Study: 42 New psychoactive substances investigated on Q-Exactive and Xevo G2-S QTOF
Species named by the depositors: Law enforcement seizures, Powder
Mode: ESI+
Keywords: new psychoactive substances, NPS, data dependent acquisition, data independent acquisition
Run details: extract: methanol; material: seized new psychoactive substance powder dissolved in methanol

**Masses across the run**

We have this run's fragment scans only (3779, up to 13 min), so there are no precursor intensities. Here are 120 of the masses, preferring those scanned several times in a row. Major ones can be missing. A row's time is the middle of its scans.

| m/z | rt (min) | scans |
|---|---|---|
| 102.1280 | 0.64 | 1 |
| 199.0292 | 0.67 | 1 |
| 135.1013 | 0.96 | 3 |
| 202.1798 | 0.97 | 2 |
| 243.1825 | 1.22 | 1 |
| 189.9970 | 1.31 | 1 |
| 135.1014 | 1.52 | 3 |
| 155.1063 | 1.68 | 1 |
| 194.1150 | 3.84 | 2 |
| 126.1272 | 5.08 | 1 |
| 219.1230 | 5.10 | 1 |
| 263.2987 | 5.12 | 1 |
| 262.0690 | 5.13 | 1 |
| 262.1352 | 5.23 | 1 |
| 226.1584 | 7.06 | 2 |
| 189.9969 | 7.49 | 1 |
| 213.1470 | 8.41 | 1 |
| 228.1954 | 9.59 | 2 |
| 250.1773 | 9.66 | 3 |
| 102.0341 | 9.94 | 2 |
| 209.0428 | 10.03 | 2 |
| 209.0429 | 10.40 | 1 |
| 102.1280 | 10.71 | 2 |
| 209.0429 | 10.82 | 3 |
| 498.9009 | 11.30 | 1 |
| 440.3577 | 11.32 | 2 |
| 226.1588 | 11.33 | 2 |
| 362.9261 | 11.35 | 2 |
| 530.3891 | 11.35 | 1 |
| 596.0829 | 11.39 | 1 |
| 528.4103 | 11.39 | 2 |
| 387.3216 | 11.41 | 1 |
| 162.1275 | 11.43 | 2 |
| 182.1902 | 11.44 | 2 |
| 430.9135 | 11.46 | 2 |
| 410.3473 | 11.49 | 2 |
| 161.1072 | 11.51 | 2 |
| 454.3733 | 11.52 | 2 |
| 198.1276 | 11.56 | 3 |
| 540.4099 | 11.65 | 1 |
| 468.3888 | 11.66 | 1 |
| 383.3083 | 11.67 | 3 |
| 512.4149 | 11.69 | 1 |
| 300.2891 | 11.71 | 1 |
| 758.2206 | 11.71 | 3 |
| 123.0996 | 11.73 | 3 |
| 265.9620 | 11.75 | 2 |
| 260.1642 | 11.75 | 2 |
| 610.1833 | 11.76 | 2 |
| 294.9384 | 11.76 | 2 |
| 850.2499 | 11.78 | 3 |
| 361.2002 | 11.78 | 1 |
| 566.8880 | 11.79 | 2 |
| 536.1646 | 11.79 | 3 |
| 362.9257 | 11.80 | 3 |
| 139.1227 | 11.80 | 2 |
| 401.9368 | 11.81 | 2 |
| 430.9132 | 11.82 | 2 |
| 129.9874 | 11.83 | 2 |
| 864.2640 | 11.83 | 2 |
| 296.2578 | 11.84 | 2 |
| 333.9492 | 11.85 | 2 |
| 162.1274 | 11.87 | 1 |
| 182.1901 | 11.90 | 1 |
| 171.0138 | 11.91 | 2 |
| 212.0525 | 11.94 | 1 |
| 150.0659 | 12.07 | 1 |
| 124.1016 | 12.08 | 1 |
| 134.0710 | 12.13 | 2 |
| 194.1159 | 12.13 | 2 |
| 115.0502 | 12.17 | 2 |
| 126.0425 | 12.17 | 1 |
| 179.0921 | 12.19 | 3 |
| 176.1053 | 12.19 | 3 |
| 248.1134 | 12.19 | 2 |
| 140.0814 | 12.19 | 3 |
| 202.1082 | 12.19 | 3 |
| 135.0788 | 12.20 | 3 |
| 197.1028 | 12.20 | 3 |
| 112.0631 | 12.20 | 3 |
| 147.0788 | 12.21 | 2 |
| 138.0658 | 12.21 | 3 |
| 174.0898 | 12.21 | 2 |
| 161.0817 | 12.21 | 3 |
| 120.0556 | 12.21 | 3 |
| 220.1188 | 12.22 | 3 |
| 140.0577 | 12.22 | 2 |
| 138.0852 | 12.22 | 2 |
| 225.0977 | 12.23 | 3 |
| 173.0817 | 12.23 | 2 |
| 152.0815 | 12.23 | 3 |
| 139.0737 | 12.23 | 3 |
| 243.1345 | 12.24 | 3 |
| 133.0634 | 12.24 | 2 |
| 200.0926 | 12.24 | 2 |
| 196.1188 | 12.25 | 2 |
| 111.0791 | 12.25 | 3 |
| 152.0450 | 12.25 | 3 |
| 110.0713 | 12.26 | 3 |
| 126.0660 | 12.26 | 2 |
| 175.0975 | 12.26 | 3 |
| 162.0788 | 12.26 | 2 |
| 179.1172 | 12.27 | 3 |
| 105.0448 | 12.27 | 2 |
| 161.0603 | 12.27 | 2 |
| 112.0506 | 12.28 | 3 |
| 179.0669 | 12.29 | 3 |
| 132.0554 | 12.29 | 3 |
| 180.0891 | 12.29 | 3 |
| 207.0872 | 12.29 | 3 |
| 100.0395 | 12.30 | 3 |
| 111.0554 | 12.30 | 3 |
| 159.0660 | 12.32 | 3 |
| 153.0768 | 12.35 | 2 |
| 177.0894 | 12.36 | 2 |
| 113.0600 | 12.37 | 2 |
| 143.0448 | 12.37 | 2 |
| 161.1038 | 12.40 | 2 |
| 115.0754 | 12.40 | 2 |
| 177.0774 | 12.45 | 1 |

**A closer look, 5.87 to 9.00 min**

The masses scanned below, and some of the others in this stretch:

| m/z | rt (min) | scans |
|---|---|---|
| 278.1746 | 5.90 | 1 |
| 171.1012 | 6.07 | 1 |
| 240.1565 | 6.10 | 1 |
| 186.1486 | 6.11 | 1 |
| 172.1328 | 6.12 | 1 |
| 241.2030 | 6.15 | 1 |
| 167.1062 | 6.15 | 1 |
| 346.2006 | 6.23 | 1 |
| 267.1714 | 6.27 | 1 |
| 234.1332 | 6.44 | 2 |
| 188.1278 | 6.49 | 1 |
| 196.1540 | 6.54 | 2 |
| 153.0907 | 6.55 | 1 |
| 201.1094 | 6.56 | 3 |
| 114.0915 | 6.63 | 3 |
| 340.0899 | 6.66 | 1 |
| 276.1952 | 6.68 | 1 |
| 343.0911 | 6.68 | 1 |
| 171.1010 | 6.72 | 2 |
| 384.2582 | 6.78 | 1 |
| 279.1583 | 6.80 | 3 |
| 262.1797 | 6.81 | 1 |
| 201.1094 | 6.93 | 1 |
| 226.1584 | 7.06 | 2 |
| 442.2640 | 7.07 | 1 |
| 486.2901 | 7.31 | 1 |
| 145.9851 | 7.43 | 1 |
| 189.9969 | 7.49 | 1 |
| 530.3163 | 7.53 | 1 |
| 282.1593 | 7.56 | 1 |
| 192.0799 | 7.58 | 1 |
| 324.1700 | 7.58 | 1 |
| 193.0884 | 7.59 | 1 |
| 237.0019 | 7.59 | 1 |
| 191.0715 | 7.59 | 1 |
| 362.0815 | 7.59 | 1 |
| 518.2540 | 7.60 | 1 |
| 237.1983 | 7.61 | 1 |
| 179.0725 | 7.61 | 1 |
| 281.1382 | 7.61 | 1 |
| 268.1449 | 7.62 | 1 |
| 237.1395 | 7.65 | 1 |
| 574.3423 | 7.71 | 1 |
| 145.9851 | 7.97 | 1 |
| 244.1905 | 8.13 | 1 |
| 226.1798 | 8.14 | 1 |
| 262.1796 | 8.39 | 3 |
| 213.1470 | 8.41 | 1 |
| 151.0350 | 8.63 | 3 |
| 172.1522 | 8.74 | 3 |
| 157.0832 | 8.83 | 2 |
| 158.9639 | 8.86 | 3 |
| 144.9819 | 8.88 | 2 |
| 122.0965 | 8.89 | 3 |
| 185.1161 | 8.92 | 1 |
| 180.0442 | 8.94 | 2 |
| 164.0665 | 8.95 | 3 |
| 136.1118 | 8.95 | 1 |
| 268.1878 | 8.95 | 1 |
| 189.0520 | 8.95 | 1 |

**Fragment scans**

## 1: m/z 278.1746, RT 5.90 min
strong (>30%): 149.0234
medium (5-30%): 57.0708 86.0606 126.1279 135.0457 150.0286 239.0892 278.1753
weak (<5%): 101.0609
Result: Assigned ions: 149.0234 C8H5O3+, 126.1279 C8H16N+. Best ion formula, uncertain: C16H24NO3+.

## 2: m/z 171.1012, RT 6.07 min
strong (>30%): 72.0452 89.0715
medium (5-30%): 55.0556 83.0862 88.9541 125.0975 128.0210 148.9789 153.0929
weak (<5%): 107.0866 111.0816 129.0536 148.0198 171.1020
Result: Ion formula C9H15O3+; adduct and structure open. This ion alone may not settle the call.

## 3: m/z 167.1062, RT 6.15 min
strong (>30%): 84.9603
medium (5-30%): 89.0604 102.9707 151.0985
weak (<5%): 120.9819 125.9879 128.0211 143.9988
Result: Best ion formula, uncertain: C10H15O2+. Possibly formed in the source. Much of the strong signal is not assigned to this ion.

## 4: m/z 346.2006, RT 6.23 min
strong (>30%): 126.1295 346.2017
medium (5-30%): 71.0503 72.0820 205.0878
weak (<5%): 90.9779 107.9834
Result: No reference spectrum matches. Formula candidates: C20H28NO4+, score 0.74. Under C20H28NO4+: fragments: 205.0878 C12H13O3+, 126.1295 C8H16N+, 72.0820 C4H10N+, 71.0503 C4H7O+.

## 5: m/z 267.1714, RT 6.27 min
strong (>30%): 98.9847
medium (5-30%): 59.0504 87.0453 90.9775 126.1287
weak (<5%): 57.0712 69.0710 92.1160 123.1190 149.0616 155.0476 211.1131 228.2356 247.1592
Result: Fragment formulas: 98.9847 H4O4P+, 59.0504 C3H7O+. [M+H]+ of C12H27O4P; best candidate, uncertain: Tributyl phosphate, CCCCOP(=O)(OCCCC)OCCCC. Class: Organic phosphoric acids and derivatives.
Structure candidates for C12H27O4P [M+H]+, most likely first:
  Tributyl phosphate, CCCCOP(=O)(OCCCC)OCCCC: 0.62
  Triisobutyl phosphate, CC(C)COP(=O)(OCC(C)C)OCC(C)C: 0.06
  other: 0.32

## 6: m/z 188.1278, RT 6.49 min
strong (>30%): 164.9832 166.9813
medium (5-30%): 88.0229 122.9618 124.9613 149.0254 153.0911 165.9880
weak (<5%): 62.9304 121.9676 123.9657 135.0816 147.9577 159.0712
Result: Ion C9H18NO3+, likely [M+NH4]+ of C9H14O3; structure open. Much of the strong signal is not assigned to this ion.

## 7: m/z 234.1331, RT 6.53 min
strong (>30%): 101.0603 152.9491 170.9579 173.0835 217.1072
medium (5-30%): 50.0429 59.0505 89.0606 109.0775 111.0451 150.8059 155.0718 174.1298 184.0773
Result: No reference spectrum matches. No confident formula. Losses from the precursor: NH3 to 217.1072. Fragments with one fitting formula: 109.0775 C6H9N2+, 89.0606 C4H9O2+, 59.0505 C3H7O+.

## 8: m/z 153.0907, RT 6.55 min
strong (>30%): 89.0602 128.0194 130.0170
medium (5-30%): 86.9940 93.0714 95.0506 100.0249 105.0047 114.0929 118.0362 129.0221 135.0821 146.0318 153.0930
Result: Assigned ions: 135.0821 C9H11O+, 95.0506 C6H7O+, 93.0714 C7H9+. Ion C9H13O2+, likely [M+H]+ of C9H12O2; structure open. Much of the strong signal is not assigned to this ion.

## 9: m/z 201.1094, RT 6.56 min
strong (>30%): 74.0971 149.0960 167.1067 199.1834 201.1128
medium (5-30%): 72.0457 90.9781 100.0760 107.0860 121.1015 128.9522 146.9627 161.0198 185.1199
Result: Best ion formula, uncertain: C8H18NaO4+. This ion alone may not settle the call. Much of the strong signal is not assigned to this ion.

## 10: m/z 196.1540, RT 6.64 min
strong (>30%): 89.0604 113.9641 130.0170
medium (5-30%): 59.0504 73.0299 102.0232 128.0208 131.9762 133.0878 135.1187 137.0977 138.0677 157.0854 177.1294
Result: Assigned product ions: 133.0878 C6H13O3+, 89.0604 C4H9O2+, 73.0299 C3H5O2+. Ion C8H22NO4+, likely [M+NH4]+ of C8H18O4; structure open. Much of the strong signal is not assigned to this ion.

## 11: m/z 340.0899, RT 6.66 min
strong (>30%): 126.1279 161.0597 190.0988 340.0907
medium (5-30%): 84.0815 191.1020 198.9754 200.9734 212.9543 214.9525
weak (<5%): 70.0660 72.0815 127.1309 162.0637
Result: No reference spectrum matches. Formula candidates: C10H19N3O8P+, score 0.19. Fragments with one fitting formula: 126.1279 C8H16N+, 84.0815 C5H10N+.

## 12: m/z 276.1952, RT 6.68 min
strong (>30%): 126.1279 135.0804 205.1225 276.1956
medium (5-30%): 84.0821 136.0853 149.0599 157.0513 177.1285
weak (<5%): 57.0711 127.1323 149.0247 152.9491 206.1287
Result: Peaks explained: 205.1225 C13H17O2+, 135.0804 C9H11O+, 126.1279 C8H16N+. Ion C17H26NO2+, likely [M+H]+ of C17H25NO2; structure open.
Structure candidates for C17H25NO2 [M+H]+, most likely first:
  CCCC(C(=O)c1ccc(OC)c(C)c1)N1CCCC1 (in silico): 0.11
  CCCC(C(=O)c1ccc(OCC)cc1)N1CCCC1 (in silico): 0.03
  other: 0.86

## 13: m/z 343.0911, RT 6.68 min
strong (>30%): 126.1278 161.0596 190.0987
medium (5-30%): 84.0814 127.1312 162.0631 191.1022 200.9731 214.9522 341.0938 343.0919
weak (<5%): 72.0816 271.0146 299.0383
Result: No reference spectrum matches. No confident formula. Fragments with one fitting formula: 126.1278 C8H16N+, 84.0814 C5H10N+.

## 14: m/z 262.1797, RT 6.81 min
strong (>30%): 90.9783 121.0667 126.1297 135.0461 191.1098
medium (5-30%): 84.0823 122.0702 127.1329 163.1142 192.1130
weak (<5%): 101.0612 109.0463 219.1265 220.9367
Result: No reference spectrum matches. No confident formula. Fragments with one fitting formula: 126.1297 C8H16N+, 84.0823 C5H10N+.

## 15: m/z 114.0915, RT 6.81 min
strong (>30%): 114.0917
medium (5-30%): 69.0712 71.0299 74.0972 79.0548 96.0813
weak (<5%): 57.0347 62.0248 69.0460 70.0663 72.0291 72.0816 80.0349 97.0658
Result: Assigned product ions: 96.0813 C6H10N+, 79.0548 C6H7+, 69.0712 C5H9+. Ion C6H12NO+, likely [M+H]+ of C6H11NO; structure open.
Structure candidates for C6H11NO [M+H]+, most likely first:
  Caprolactam, OC1=NCCCCC1: 0.39
  azepan-4-one, O=C1CCCNCC1: 0.03
  2-Acetylpyrrolidine, CC(=O)C1CCCN1: 0.03
  other: 0.55

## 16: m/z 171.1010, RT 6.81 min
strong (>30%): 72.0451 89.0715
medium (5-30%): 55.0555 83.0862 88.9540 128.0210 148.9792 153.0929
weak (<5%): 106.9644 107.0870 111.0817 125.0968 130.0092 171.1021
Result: Best ion formula, uncertain: C9H15O3+. This ion alone may not settle the call.

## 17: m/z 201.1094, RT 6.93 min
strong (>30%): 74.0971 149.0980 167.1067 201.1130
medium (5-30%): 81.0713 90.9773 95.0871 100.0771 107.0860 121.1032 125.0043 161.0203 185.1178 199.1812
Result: Best ion formula, uncertain: C8H18NaO4+. This ion alone may not settle the call. Much of the strong signal is not assigned to this ion.

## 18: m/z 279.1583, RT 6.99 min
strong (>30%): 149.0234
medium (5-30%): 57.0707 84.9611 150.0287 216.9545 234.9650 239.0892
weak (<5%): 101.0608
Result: Ion C16H23O4+, likely [M+H]+ of C16H22O4; structure open. Class: Benzene and substituted derivatives. A better scan would help confirm this.
Structure candidates for C16H22O4 [M+H]+, most likely first:
  Dibutyl phthalate, CCCCOC(=O)c1ccccc1C(=O)OCCCC: 0.42
  Diisobutyl phthalate, CC(C)COC(=O)c1ccccc1C(=O)OCC(C)C: 0.08
  other: 0.50

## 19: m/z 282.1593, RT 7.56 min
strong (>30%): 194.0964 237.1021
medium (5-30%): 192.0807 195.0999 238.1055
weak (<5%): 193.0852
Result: Fragment formulas: 237.1021 C15H13N2O+, 194.0964 C14H12N+, 192.0807 C14H10N+. Ion C17H20N3O+, likely [M+H]+ of C17H19N3O; structure open. Class: Benzazepines.
Structure candidates for C17H19N3O [M+H]+, most likely first:
  CN(C)C1Cc2ccccc2N(C(N)=O)c2ccccc21 (in silico): 0.14
  other: 0.86

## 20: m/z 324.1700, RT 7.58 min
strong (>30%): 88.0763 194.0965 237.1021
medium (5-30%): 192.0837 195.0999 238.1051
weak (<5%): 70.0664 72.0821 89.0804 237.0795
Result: Peaks explained: 237.1021 C15H13N2O+, 194.0965 C14H12N+, 88.0763 C4H10NO+. Ion C19H22N3O2+, likely [M+H]+ of C19H21N3O2; structure open.

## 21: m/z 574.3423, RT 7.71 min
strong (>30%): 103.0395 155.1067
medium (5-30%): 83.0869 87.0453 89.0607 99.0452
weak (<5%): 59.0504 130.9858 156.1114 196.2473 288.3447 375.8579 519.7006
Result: Assigned product ions: 155.1067 C9H15O2+, 103.0395 C4H7O3+, 99.0452 C5H7O2+, 89.0607 C4H9O2+, 87.0453 C4H7O2+, 83.0869 C6H11+. Ion C25H52NO13+, likely [M+NH4]+ of C25H48O13; structure open. Class: Carboxylic acids and derivatives.

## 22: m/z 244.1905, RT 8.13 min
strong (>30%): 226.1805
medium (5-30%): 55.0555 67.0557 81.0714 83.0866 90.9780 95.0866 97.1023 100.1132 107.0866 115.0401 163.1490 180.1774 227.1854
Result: Fragments: 226.1805 C13H24NO2+, 115.0401 C5H7O3+, 107.0866 C8H11+, 100.1132 C6H14N+, 83.0866 C6H11+, 81.0714 C6H9+. Ion C13H26NO3+, likely [M+H]+ of C13H25NO3; structure open.
Structure candidates for C13H25NO3 [M+H]+, most likely first:
  CN(C)C(=O)CCCCCCCCCC(=O)O (in silico): 0.09
  N-Undecanoylglycine, CCCCCCCCCCC(=O)NCC(=O)O: 0.04
  12-formamidododecanoic acid, O=CNCCCCCCCCCCCC(=O)O: 0.04
  12-(methylamino)-12-oxododecanoic acid, CNC(=O)CCCCCCCCCCC(=O)O: 0.03
  other: 0.80

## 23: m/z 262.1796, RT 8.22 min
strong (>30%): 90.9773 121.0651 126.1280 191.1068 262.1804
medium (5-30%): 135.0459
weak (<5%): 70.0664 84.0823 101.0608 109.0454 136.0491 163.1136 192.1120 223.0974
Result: Fragment formulas: 191.1068 C12H15O2+, 126.1280 C8H16N+, 121.0651 C8H9O+. Ion C16H24NO2+, likely [M+H]+ of C16H23NO2; structure open. Class: Organooxygen compounds.
Structure candidates for C16H23NO2 [M+H]+, most likely first:
  1-(4-methoxyphenyl)-2-pyrrolidin-1-ylpentan-1-one, CCCC(C(=O)c1ccc(OC)cc1)N1CCCC1: 0.41
  CCCC(C(=O)c1cccc(OC)c1)N1CCCC1 (in silico): 0.03
  other: 0.56

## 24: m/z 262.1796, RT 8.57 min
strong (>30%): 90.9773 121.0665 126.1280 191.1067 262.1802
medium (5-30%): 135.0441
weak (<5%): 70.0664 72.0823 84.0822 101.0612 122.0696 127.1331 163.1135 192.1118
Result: Ion C16H24NO2+, likely [M+H]+ of C16H23NO2; structure open. Class: Organooxygen compounds.
Structure candidates for C16H23NO2 [M+H]+, most likely first:
  1-(4-methoxyphenyl)-2-pyrrolidin-1-ylpentan-1-one, CCCC(C(=O)c1ccc(OC)cc1)N1CCCC1: 0.41
  CCCC(C(=O)c1cccc(OC)c1)N1CCCC1 (in silico): 0.03
  other: 0.56

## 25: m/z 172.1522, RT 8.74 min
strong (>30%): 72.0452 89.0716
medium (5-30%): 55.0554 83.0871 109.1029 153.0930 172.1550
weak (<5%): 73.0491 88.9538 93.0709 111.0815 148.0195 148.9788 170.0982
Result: Ion C9H19N2O+, likely [M+H]+ of C9H18N2O; structure open. What was isolated is the M+1 isotope of that ion.

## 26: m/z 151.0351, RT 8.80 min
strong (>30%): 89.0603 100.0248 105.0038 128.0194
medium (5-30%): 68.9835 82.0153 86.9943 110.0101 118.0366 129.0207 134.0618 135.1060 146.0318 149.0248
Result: Reads as magnesium adduct ion (MgC5H7N2O2+). A better scan would help confirm this.

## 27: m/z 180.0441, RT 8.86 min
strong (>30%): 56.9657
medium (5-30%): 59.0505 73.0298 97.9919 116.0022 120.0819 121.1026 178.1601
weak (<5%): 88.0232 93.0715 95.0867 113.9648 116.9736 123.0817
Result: Reads as calcium adduct ion (CaC6H10N3O+).

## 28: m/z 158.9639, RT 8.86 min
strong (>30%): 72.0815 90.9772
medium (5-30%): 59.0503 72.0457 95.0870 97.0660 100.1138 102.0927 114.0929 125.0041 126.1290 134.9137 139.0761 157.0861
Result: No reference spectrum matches. No confident formula.

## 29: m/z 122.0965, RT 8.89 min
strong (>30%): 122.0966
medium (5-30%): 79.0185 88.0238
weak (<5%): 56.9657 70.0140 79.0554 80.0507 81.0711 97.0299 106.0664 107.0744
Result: Best ion formula, uncertain: C8H12N+. A better scan would help confirm this.

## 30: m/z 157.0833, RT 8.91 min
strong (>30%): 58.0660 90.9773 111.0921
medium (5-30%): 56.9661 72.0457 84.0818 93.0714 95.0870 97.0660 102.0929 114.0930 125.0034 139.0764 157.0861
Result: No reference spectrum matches. No confident formula. Fragments with one fitting formula: 111.0921 C6H11N2+.

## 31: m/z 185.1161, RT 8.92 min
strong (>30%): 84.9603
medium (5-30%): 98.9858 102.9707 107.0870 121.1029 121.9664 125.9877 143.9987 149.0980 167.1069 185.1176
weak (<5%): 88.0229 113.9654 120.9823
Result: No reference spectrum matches. No confident formula. Losses from the precursor: H2O to 167.1069.

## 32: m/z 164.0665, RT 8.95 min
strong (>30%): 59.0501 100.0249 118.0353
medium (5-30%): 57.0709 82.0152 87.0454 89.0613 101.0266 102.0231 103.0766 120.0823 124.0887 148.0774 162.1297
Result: Reads as magnesium adduct ion (MgC6H10N3O+). A better scan would help confirm this.

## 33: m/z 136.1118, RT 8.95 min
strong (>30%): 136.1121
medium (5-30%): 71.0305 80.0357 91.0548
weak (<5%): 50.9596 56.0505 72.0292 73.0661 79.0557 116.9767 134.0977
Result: Peaks explained: 91.0548 C7H7+, 56.0505 C3H6N+. Ion formula C9H14N+; adduct and structure open.

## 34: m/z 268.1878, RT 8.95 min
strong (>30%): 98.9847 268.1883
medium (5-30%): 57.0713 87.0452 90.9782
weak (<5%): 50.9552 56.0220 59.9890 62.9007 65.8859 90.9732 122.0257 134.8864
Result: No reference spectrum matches. No confident formula. Fragments with one fitting formula: 87.0452 C4H7O2+, 57.0713 C4H9+.

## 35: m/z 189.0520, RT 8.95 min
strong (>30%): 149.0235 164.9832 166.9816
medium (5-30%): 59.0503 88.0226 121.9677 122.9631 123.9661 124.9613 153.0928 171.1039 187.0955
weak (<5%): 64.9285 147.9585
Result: Best ion formula, uncertain: C6H14KO4+. This ion alone may not settle the call. Much of the strong signal is not assigned to this ion.

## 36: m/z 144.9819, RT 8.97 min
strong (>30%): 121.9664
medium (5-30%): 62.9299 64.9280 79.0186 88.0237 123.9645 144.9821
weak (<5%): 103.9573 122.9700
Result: Likely inorganic or metal-containing ion.

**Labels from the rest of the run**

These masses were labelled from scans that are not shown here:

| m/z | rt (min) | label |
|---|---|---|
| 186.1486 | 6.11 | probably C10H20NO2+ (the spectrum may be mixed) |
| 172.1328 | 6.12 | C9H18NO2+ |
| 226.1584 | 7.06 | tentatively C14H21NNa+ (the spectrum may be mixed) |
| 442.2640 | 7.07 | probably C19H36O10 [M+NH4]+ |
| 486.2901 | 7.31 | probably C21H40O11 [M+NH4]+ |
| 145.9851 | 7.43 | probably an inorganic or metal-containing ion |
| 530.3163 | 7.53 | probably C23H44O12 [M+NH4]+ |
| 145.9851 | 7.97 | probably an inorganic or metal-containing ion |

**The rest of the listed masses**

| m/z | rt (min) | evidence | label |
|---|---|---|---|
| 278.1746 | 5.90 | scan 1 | tentatively C16H24NO3+ |
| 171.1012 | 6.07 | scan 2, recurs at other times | probably C9H15O3+ (perhaps background, or a peak's tail) |
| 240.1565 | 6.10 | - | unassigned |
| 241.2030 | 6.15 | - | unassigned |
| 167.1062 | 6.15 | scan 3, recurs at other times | tentatively C10H15O2+ (the spectrum may be mixed) (perhaps background, or a peak's tail) |
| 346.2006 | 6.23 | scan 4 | unassigned |
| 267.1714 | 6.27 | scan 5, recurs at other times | tentatively Tributyl phosphate, C12H27O4P [M+H]+, usually a lab contaminant (perhaps background, or a peak's tail) |
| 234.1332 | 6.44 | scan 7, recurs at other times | unassigned (perhaps background, or a peak's tail) |
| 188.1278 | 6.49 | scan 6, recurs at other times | probably C9H14O3 [M+NH4]+ (the spectrum may be mixed) (perhaps background, or a peak's tail) |
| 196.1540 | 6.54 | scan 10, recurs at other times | probably C8H18O4 [M+NH4]+ (the spectrum may be mixed) (perhaps background, or a peak's tail) |
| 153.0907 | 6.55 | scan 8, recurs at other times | probably C9H12O2 [M+H]+ (the spectrum may be mixed) (perhaps background, or a peak's tail) |
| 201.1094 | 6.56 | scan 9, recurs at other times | tentatively C8H18NaO4+ (the spectrum may be mixed) (perhaps background, or a peak's tail) |
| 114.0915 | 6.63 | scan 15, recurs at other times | probably C6H11NO [M+H]+ (perhaps background, or a peak's tail) |
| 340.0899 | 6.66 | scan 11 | unassigned |
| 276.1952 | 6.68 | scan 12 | probably C17H25NO2 [M+H]+ |
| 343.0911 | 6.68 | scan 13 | unassigned |
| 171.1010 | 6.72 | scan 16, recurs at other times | tentatively C9H15O3+ (perhaps background, or a peak's tail) |
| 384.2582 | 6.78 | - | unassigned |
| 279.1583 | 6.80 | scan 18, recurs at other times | probably C16H22O4 [M+H]+ (perhaps background, or a peak's tail) |
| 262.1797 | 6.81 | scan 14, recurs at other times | unassigned (perhaps background, or a peak's tail) |
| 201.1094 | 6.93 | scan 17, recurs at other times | tentatively C8H18NaO4+ (the spectrum may be mixed) (perhaps background, or a peak's tail) |
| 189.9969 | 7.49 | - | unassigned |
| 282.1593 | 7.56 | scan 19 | probably C17H19N3O [M+H]+ |
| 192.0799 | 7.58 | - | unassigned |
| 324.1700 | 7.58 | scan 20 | probably C19H21N3O2 [M+H]+ |
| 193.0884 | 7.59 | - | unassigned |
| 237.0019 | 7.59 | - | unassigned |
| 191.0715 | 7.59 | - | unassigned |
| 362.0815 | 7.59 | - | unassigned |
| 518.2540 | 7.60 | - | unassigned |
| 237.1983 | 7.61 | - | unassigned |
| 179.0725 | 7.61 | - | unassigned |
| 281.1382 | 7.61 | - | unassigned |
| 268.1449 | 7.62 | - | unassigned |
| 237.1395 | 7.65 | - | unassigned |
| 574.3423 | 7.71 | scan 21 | probably C25H48O13 [M+NH4]+ |
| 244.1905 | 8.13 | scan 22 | probably C13H25NO3 [M+H]+ |
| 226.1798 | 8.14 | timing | probably [M+H-H2O]+ of the molecule that gives 244.1905 (C13H25NO3) |
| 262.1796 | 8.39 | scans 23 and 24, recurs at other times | probably C16H23NO2 [M+H]+ (perhaps background, or a peak's tail) |
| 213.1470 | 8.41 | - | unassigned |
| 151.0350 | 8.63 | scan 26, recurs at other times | probably a magnesium adduct ion (perhaps background, or a peak's tail) |
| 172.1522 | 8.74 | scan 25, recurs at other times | perhaps an isotope peak of C9H19N2O+ (perhaps background, or a peak's tail) |
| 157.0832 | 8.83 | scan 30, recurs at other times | unassigned (perhaps background, or a peak's tail) |
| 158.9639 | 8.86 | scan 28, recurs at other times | unassigned (perhaps background, or a peak's tail) |
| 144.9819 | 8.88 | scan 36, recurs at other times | probably an inorganic or metal-containing ion (perhaps background, or a peak's tail) |
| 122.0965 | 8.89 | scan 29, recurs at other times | tentatively C8H12N+ (perhaps background, or a peak's tail) |
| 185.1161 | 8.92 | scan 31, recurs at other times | unassigned (perhaps background, or a peak's tail) |
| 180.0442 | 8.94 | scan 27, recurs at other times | probably a calcium adduct ion (perhaps background, or a peak's tail) |
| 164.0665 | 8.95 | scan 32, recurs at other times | probably a magnesium adduct ion (perhaps background, or a peak's tail) |
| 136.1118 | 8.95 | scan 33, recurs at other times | probably C9H14N+ (perhaps background, or a peak's tail) |
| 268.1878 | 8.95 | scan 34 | unassigned |
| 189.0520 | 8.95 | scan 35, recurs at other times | tentatively C6H14KO4+ (the spectrum may be mixed) (perhaps background, or a peak's tail) |

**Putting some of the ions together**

- At 8.13 min, 2 masses probably come from one molecule, C13H25NO3: 244.1905 [M+H]+ and 226.1798 [M+H-H2O]+.